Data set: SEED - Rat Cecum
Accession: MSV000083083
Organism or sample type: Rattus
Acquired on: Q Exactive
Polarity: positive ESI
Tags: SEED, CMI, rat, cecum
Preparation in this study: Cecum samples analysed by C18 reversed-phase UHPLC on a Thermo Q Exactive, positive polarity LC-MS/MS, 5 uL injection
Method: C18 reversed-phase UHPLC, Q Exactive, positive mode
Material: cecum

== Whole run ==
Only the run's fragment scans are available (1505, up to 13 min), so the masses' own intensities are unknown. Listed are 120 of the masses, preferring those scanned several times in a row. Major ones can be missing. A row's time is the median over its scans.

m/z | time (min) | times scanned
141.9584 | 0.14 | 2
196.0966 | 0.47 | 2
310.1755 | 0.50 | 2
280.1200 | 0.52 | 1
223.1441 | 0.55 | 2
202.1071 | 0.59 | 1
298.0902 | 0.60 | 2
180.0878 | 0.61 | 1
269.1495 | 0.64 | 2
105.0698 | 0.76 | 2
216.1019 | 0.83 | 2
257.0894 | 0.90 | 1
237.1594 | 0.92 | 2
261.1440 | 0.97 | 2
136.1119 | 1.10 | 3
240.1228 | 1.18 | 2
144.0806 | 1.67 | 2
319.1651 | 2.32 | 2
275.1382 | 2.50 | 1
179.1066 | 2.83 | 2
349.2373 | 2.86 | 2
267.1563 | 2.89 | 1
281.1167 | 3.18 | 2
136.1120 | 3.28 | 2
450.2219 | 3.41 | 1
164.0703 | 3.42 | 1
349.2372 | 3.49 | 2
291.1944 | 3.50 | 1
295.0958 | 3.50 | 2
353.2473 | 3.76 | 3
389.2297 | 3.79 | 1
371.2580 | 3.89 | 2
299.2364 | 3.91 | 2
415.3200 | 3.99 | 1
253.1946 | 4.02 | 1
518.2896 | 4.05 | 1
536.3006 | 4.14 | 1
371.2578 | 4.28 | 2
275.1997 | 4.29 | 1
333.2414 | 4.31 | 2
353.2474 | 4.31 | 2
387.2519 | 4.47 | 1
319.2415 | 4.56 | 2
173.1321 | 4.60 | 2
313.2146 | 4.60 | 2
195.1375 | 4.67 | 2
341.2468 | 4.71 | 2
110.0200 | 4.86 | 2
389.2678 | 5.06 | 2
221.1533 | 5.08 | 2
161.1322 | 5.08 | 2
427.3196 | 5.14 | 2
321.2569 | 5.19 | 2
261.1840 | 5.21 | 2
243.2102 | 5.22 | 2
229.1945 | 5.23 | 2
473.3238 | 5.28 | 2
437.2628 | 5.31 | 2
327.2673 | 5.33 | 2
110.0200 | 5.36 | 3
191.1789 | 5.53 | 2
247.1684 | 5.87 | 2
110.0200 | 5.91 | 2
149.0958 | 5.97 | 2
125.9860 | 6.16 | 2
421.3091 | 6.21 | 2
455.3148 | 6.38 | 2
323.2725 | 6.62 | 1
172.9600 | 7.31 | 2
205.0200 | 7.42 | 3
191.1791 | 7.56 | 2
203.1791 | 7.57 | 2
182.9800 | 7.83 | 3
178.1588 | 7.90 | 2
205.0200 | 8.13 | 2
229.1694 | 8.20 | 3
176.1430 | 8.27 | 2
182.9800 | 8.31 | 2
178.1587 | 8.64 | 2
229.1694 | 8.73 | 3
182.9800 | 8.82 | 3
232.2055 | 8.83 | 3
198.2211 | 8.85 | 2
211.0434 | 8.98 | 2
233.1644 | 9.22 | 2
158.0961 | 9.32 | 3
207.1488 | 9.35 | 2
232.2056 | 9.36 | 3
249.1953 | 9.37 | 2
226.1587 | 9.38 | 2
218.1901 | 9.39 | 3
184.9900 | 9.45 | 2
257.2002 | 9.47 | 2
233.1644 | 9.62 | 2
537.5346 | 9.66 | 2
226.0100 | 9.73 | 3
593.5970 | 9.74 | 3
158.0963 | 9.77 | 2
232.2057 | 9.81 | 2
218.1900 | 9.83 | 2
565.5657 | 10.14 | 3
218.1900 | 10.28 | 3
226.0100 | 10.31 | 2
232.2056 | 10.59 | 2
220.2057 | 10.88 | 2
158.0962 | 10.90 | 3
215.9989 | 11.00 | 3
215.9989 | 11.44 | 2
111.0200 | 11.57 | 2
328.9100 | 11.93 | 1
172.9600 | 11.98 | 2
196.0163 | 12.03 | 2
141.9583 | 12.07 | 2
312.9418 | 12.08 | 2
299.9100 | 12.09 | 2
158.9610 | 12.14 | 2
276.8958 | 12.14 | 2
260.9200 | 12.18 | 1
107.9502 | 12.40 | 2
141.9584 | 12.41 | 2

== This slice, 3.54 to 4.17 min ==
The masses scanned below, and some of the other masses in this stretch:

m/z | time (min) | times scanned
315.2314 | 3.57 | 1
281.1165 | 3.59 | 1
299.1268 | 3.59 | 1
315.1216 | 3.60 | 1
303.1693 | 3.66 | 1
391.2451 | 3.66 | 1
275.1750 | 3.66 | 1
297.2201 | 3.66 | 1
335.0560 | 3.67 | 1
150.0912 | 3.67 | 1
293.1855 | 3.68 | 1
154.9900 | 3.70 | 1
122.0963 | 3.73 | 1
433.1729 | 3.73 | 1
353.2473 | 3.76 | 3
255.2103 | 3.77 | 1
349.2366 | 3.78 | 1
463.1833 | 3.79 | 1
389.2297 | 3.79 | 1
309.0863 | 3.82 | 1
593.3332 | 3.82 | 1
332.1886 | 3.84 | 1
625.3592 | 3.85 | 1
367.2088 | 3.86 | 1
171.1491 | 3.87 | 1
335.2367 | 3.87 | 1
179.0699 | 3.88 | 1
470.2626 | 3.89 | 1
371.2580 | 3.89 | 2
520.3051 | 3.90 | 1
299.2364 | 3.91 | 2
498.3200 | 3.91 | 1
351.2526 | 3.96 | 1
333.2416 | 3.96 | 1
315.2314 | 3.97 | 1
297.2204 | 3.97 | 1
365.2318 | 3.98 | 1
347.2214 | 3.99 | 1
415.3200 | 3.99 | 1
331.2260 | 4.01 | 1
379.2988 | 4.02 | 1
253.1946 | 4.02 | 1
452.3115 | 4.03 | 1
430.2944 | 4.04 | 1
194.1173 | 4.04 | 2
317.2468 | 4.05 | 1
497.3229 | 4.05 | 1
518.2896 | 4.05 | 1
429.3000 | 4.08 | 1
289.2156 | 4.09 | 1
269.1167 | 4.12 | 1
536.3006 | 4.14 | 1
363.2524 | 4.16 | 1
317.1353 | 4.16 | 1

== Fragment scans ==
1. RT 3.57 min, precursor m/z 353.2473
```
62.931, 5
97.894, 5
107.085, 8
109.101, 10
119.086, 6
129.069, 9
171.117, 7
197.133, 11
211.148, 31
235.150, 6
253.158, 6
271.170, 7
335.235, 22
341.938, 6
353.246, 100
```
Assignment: Fragments: 211.148 C16H19+, 129.069 C10H9+, 109.101 C8H13+, 107.085 C8H11+. Composition C24H33O2+; not identified further. Estimated probability 0.96. Likely class: Steroids and steroid derivatives.
Ranked candidates: 3-Oxo-5beta-chola-8(14),11-dien-24-oic Acid, CC(CCC(=O)O)C1CCC2=C3CCC4CC(=O)CCC4(C)C3C=CC21C as [M+H-H2O]+ 0.23 | 3,12-Diketocholanic acid, CC(CCC(=O)O)C1CCC2C3CCC4CC(=O)CCC4(C)C3CC(=O)C12C as [M+H-2H2O]+ 0.13 | other 0.64

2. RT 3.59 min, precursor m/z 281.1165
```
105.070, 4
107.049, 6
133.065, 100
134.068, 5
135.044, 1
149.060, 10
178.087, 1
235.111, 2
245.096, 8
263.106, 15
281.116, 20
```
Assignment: Assigned ions: 263.106 C18H15O2+, 133.065 C9H9O+. Composition C18H17O3+; not identified further. Estimated probability 0.98. Likely class: Furanoid lignans.

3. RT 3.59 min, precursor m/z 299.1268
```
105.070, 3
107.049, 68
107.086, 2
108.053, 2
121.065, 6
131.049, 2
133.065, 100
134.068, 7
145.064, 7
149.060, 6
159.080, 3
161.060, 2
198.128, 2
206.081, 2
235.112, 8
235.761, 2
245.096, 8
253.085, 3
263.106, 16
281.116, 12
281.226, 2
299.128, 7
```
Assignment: The precursor loses H4O2 (two waters) to 263.106. C18H18O4, seen as [M+H]+. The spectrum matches Enterolactone, O=C1OCC(Cc2cccc(O)c2)C1Cc1cccc(O)c1 (MSI level 2). Class: Lignans, neolignans and related compounds > Furanoid lignans.

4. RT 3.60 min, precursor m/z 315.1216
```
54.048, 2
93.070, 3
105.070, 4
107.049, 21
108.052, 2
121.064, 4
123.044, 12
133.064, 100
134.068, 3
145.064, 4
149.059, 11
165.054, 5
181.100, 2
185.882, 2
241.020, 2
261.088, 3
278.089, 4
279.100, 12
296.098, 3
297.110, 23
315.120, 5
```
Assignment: Fragments: 133.064 C9H9O+, 123.044 C7H7O2+, 107.049 C7H7O+. Likely formula C18H18O5 ([M+H]+, ion C18H19O5+). Estimated probability 0.98. Likely class: Furanoid lignans.
Ranked candidates for C18H18O5 [M+H]+: 5-Hydroxyenterolactone, O=C1OCC(Cc2cccc(O)c2)C1Cc1cc(O)cc(O)c1 0.26 | 4'-Hydroxyenterolactone, O=C1OCC(Cc2ccc(O)c(O)c2)C1Cc1cccc(O)c1 0.10 | 4-Hydroxyenterolactone, O=C1OCC(Cc2cccc(O)c2)C1Cc1ccc(O)c(O)c1 0.08 | 6'-Hydroxyenterolactone, O=C1OCC(Cc2cc(O)ccc2O)C1Cc1cccc(O)c1 0.04 | 6-Hydroxyenterolactone, O=C1OCC(Cc2cccc(O)c2)C1Cc1cc(O)ccc1O 0.04 | other 0.48

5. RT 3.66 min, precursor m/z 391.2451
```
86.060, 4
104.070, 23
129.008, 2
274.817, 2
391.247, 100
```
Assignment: Ion formula probably C21H36NaO5+. Another ion of the same compound would help confirm this.

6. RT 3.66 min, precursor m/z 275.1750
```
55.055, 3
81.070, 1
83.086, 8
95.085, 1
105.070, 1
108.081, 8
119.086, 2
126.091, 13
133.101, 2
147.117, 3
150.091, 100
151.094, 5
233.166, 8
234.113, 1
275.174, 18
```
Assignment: Peaks explained: 150.091 C9H12NO+, 126.091 C7H12NO+. Likely formula C16H22N2O2 ([M+H]+, ion C16H23N2O2+). Estimated probability 0.72.

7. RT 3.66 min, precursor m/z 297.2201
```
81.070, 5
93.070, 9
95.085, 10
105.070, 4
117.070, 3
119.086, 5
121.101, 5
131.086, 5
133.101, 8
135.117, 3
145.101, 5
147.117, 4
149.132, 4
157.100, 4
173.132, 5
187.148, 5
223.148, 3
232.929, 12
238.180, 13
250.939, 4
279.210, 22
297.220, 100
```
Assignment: Fragment formulas: 279.210 C21H27+, 95.085 C7H11+, 93.070 C7H9+. Composition C21H29O+; not identified further. Estimated probability 1.00.
Ranked candidates: Alfaxalone, CC(=O)C1CCC2C3CCC4CC(O)CCC4(C)C3C(=O)CC12C as [M+H-2H2O]+ 0.48 | CC1=CCC2C(=O)C3C4CC5CC(C4=CCC3C2C1)C5(C)C as [M+H]+ 0.08 | C#CC1CCC2(C)C(=CCC3C4CCC(=O)C4(C)CCC32)C1 as [M+H]+ 0.05 | CC12CCCC=C1CCC1C2=CCC2(C)C(=CC=O)CCC12 as [M+H]+ 0.04 | other 0.35

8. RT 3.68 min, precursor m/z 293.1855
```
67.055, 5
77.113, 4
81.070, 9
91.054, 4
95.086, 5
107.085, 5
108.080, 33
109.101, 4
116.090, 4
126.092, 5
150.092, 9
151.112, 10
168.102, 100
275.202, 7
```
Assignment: Composition C16H25N2O3+; not identified further. This scan alone may not settle the call. Estimated probability 0.96.

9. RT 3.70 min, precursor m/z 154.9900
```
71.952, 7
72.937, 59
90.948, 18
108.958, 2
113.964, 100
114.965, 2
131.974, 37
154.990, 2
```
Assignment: Reads as inorganic or metal-containing ion. Estimated probability 0.80.

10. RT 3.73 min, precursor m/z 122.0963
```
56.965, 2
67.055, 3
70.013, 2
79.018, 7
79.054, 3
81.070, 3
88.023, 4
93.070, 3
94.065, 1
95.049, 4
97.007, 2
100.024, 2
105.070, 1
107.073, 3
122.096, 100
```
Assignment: Assigned product ions: 93.070 C7H9+, 81.070 C6H9+, 67.055 C5H7+. Composition C8H12N+; not identified further.

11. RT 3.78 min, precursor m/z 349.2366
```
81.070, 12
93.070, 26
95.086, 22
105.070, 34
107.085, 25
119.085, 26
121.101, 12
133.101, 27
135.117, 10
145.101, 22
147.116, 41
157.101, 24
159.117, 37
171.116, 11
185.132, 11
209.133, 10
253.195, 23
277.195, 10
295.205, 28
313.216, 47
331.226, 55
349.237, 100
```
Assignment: Peaks explained: 331.226 C21H31O3+, 313.216 C21H29O2+, 159.117 C12H15+, 147.116 C11H15+. Tentatively Alfadolone, CC12CC(=O)C3C(CCC4CC(O)CCC43C)C1CCC2C(=O)CO or a related isomer (C21H32O4, [M+H]+). Estimated probability 0.67.
Ranked candidates for C21H32O4 [M+H]+: Alfadolone, CC12CC(=O)C3C(CCC4CC(O)CCC43C)C1CCC2C(=O)CO 0.46 | CC(=O)C1(O)CCC2C3CCC4CC(O)CCC4(C)C3C(=O)CC21C 0.20 | CC(=O)C1CCC2C3CCC4CC(O)C(O)CC4(C)C3C(=O)CC12C 0.07 | other 0.27

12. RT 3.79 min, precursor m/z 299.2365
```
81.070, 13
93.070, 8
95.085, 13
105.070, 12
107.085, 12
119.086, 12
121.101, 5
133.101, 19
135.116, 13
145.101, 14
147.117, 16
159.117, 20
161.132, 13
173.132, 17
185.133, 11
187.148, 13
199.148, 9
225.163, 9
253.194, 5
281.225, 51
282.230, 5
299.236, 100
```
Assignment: Assigned ions: 281.225 C21H29+, 159.117 C12H15+. Composition C21H31O+; not identified further. Estimated probability 1.00. Likely class: Steroids and steroid derivatives.

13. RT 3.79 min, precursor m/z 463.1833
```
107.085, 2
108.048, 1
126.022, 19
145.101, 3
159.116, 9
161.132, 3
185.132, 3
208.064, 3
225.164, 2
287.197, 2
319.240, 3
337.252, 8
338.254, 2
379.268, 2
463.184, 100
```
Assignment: Tentatively Diferuloyl putrescine, COc1cc(C=CC(=O)NCCCCNC(=O)C=Cc2ccc(O)c(OC)c2)ccc1O (C24H28N2O6, [M+Na]+). Estimated probability 0.52. Likely class: Cinnamic acids and derivatives. Another ion of the same compound would help confirm this.

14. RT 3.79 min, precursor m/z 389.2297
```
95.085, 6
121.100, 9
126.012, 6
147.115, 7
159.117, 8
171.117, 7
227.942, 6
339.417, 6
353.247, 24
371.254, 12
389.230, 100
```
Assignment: Ion formula probably C21H34NaO5+. This scan alone may not settle the call.

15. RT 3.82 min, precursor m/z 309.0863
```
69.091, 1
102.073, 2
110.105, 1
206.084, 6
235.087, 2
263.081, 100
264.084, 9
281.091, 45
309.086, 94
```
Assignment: Peaks explained: 281.091 C16H13N2O3+, 263.081 C16H11N2O2+. [M+H]+ of C17H12N2O4, probably Flazin, O=C(O)c1cc2c([nH]c3ccccc32)c(-c2ccc(CO)o2)n1. Estimated probability 0.75.
Ranked candidates for C17H12N2O4 [M+H]+: Flazin, O=C(O)c1cc2c([nH]c3ccccc32)c(-c2ccc(CO)o2)n1 0.75 | other 0.25

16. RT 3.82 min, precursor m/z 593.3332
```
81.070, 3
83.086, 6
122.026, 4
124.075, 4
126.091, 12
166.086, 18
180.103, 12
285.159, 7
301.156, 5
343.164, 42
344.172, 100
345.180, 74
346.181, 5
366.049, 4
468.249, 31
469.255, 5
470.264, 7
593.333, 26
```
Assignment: Peaks explained: 468.249 C26H34N3O5+, 345.180 C19H25N2O4+, 343.164 C19H23N2O4+, 180.103 C10H14NO2+, 166.086 C9H12NO2+, 126.091 C7H12NO+. Likely formula C33H44N4O6 ([M+H]+, ion C33H45N4O6+). Estimated probability 0.84. Likely class: Tetrapyrroles and derivatives.
Ranked candidates for C33H44N4O6 [M+H]+: CCC1=C(C)C(=O)NC1CC1=NC(=Cc2[nH]c(CC3NC(=O)C(CC)C3C)c(C)c2CCC(=O)O)C(CCC(=O)O)=C1C (in silico) 0.12 | CCC=C(C)C(Cc1[nH]c(C=C2N=C(CC3NC(=O)C(C)=C3CC)C(C)=C2CCC(=O)O)c(CCC(=O)O)c1C)NC=O 0.04 | other 0.84

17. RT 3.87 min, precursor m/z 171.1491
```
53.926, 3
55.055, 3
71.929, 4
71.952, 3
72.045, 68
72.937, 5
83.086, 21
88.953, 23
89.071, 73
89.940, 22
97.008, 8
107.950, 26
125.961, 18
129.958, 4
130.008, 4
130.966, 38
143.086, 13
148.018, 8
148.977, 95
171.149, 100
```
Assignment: Assigned product ions: 89.071 C3H9N2O+, 72.045 C3H6NO+. Ion formula probably C9H19N2O+.

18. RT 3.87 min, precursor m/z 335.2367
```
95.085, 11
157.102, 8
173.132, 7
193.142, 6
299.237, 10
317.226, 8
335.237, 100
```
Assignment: Ion formula probably C24H31O+. This scan alone may not settle the call. Estimated probability 0.76.

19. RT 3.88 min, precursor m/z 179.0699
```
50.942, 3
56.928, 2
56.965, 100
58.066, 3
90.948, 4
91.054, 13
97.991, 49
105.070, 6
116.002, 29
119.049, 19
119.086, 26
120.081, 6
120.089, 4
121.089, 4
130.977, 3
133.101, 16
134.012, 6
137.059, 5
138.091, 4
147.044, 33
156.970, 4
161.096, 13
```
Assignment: Peaks explained: 147.044 C9H7O2+, 119.049 C8H7O+, 105.070 C8H9+, 91.054 C7H7+. Composition C10H11O3+; not identified further. Much of the strong signal is not assigned to this ion.

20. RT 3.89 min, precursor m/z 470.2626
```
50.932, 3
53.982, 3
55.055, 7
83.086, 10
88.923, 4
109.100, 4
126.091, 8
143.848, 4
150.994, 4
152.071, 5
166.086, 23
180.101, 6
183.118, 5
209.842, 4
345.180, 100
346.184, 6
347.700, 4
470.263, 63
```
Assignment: Ion formula probably C26H36N3O5+. Possibly formed in the source. Estimated probability 0.76.

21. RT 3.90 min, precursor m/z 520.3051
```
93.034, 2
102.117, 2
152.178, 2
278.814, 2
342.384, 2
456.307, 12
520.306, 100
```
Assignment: Fragments: 456.307 C26H43NNaO4+, 93.034 C6H5O+. Ion formula probably C27H47NNaO5S+. Estimated probability 0.69.

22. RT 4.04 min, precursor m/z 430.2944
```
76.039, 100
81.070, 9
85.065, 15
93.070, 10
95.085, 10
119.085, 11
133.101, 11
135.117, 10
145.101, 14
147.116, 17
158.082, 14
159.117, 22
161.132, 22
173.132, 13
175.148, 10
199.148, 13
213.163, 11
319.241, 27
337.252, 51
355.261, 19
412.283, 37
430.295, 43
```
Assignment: Composition C26H40NO4+; not identified further. Estimated probability 1.00. Likely class: Steroids and steroid derivatives.

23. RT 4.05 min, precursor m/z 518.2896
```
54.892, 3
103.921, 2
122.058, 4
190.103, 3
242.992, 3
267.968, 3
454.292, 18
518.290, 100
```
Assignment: Ion formula probably C27H45NNaO5S+. This scan alone may not settle the call. Estimated probability 0.80.

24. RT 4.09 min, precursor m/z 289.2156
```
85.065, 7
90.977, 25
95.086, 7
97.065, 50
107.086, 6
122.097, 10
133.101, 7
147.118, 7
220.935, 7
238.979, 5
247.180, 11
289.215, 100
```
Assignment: Assigned product ions: 147.118 C11H15+, 97.065 C6H9O+, 85.065 C5H9O+. Likely formula C19H28O2 ([M+H]+, ion C19H29O2+). Estimated probability 0.79.
Ranked candidates for C19H28O2 [M+H]+: 17beta-hydroxy-5-androsten-3-one, CC12CCC(=O)CC1=CCC1C2CCC2(C)C(O)CCC12 0.17 | CC1CC2=CC(=O)CCC2(C)C2CCC3(C)OCCC3C12 0.08 | Benorterone, CC12CCC(=O)C=C1CC1C2CCC2(C)C1CCC2(C)O 0.08 | CC(=O)C1(C)CCC2C(CCC3=CC(=O)CCC32C)C1C 0.07 | other 0.60

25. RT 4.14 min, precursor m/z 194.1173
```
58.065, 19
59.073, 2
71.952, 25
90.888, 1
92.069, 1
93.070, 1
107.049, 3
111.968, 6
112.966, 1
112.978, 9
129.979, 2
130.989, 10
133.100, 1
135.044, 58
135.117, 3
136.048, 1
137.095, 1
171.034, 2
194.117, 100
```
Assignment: Assigned product ions: 135.044 C8H7O2+, 107.049 C7H7O+, 58.065 C3H8N+. Likely formula C11H16NO2 ([M]+, ion C11H16NO2+). Estimated probability 0.81.
Ranked candidates for C11H16NO2 [M]+: (4-carboxyphenyl)methyl-trimethylazanium, C[N+](C)(C)Cc1ccc(C(=O)O)cc1 0.48 | (3-carboxyphenyl)methyl-trimethylazanium, C[N+](C)(C)Cc1cccc(C(=O)O)c1 0.03 | other 0.49

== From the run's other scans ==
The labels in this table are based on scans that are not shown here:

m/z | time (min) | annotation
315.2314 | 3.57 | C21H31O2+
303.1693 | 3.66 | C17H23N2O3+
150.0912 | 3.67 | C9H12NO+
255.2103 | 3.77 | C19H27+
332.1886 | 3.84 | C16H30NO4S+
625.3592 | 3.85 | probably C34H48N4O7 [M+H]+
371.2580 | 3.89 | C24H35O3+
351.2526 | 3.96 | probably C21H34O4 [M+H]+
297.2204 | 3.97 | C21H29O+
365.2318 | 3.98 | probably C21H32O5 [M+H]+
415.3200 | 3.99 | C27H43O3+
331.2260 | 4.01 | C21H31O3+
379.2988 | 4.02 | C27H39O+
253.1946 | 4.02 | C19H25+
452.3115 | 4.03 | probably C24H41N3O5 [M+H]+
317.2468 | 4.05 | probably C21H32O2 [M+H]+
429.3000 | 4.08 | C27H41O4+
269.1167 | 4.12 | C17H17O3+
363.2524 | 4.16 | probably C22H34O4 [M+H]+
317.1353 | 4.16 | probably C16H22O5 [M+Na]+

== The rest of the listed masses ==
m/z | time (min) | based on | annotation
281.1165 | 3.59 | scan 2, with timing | probably [M+H-H2O]+ of the molecule that gives 299.1268 (putatively Enterolactone)
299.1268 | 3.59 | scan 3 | putatively Enterolactone, C18H18O4 [M+H]+
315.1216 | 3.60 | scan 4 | probably C18H18O5 [M+H]+
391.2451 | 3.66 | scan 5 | tentatively C21H36NaO5+
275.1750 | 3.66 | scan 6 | probably C16H22N2O2 [M+H]+
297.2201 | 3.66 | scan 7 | C21H29O+
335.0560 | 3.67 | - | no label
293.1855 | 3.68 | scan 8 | probably C16H25N2O3+
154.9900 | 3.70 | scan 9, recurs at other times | probably an inorganic or metal-containing ion (perhaps background, or a peak's tail)
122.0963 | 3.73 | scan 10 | probably C8H12N+
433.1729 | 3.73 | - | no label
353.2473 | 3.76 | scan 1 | C24H33O2+
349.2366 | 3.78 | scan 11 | tentatively Alfadolone or an isomer, C21H32O4 [M+H]+
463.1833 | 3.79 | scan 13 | tentatively Diferuloyl putrescine, C24H28N2O6 [M+Na]+
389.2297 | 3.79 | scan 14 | tentatively C21H34NaO5+
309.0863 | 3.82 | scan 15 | likely Flazin, C17H12N2O4 [M+H]+
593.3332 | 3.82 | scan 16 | probably C33H44N4O6 [M+H]+
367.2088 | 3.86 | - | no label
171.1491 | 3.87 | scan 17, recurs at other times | tentatively C9H19N2O+ (perhaps background, or a peak's tail)
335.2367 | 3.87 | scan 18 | tentatively C24H31O+
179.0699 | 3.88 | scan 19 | probably C10H11O3+ (the spectrum may be mixed)
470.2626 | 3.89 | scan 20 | tentatively C26H36N3O5+
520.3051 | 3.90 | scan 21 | tentatively C27H47NNaO5S+
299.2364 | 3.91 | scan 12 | C21H31O+
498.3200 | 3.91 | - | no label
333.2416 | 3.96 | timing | probably [M+H-H2O]+ of the molecule that gives 351.2526 (C21H34O4)
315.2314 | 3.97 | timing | probably [M+H-2H2O]+ of the molecule that gives 351.2526 (C21H34O4)
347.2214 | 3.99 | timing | probably [M+H-H2O]+ of the molecule that gives 365.2318 (C21H32O5)
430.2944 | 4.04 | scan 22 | C26H40NO4+
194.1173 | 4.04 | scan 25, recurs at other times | probably C11H16NO2 [M]+ (perhaps background, or a peak's tail)
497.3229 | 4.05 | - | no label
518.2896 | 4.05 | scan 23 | tentatively C27H45NNaO5S+
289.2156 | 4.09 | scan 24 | probably C19H28O2 [M+H]+
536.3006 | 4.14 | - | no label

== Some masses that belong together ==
- At 3.59 min, 2 masses probably come from one molecule, putatively Enterolactone (C18H18O4): 299.1268 [M+H]+ and 281.1165 [M+H-H2O]+.
- At 3.96 min, 3 masses probably come from one molecule, C21H34O4: 351.2526 [M+H]+, 333.2416 [M+H-H2O]+ and 315.2314 [M+H-2H2O]+.
- At 3.98 min, 2 masses probably come from one molecule, C21H32O5: 365.2318 [M+H]+ and 347.2214 [M+H-H2O]+.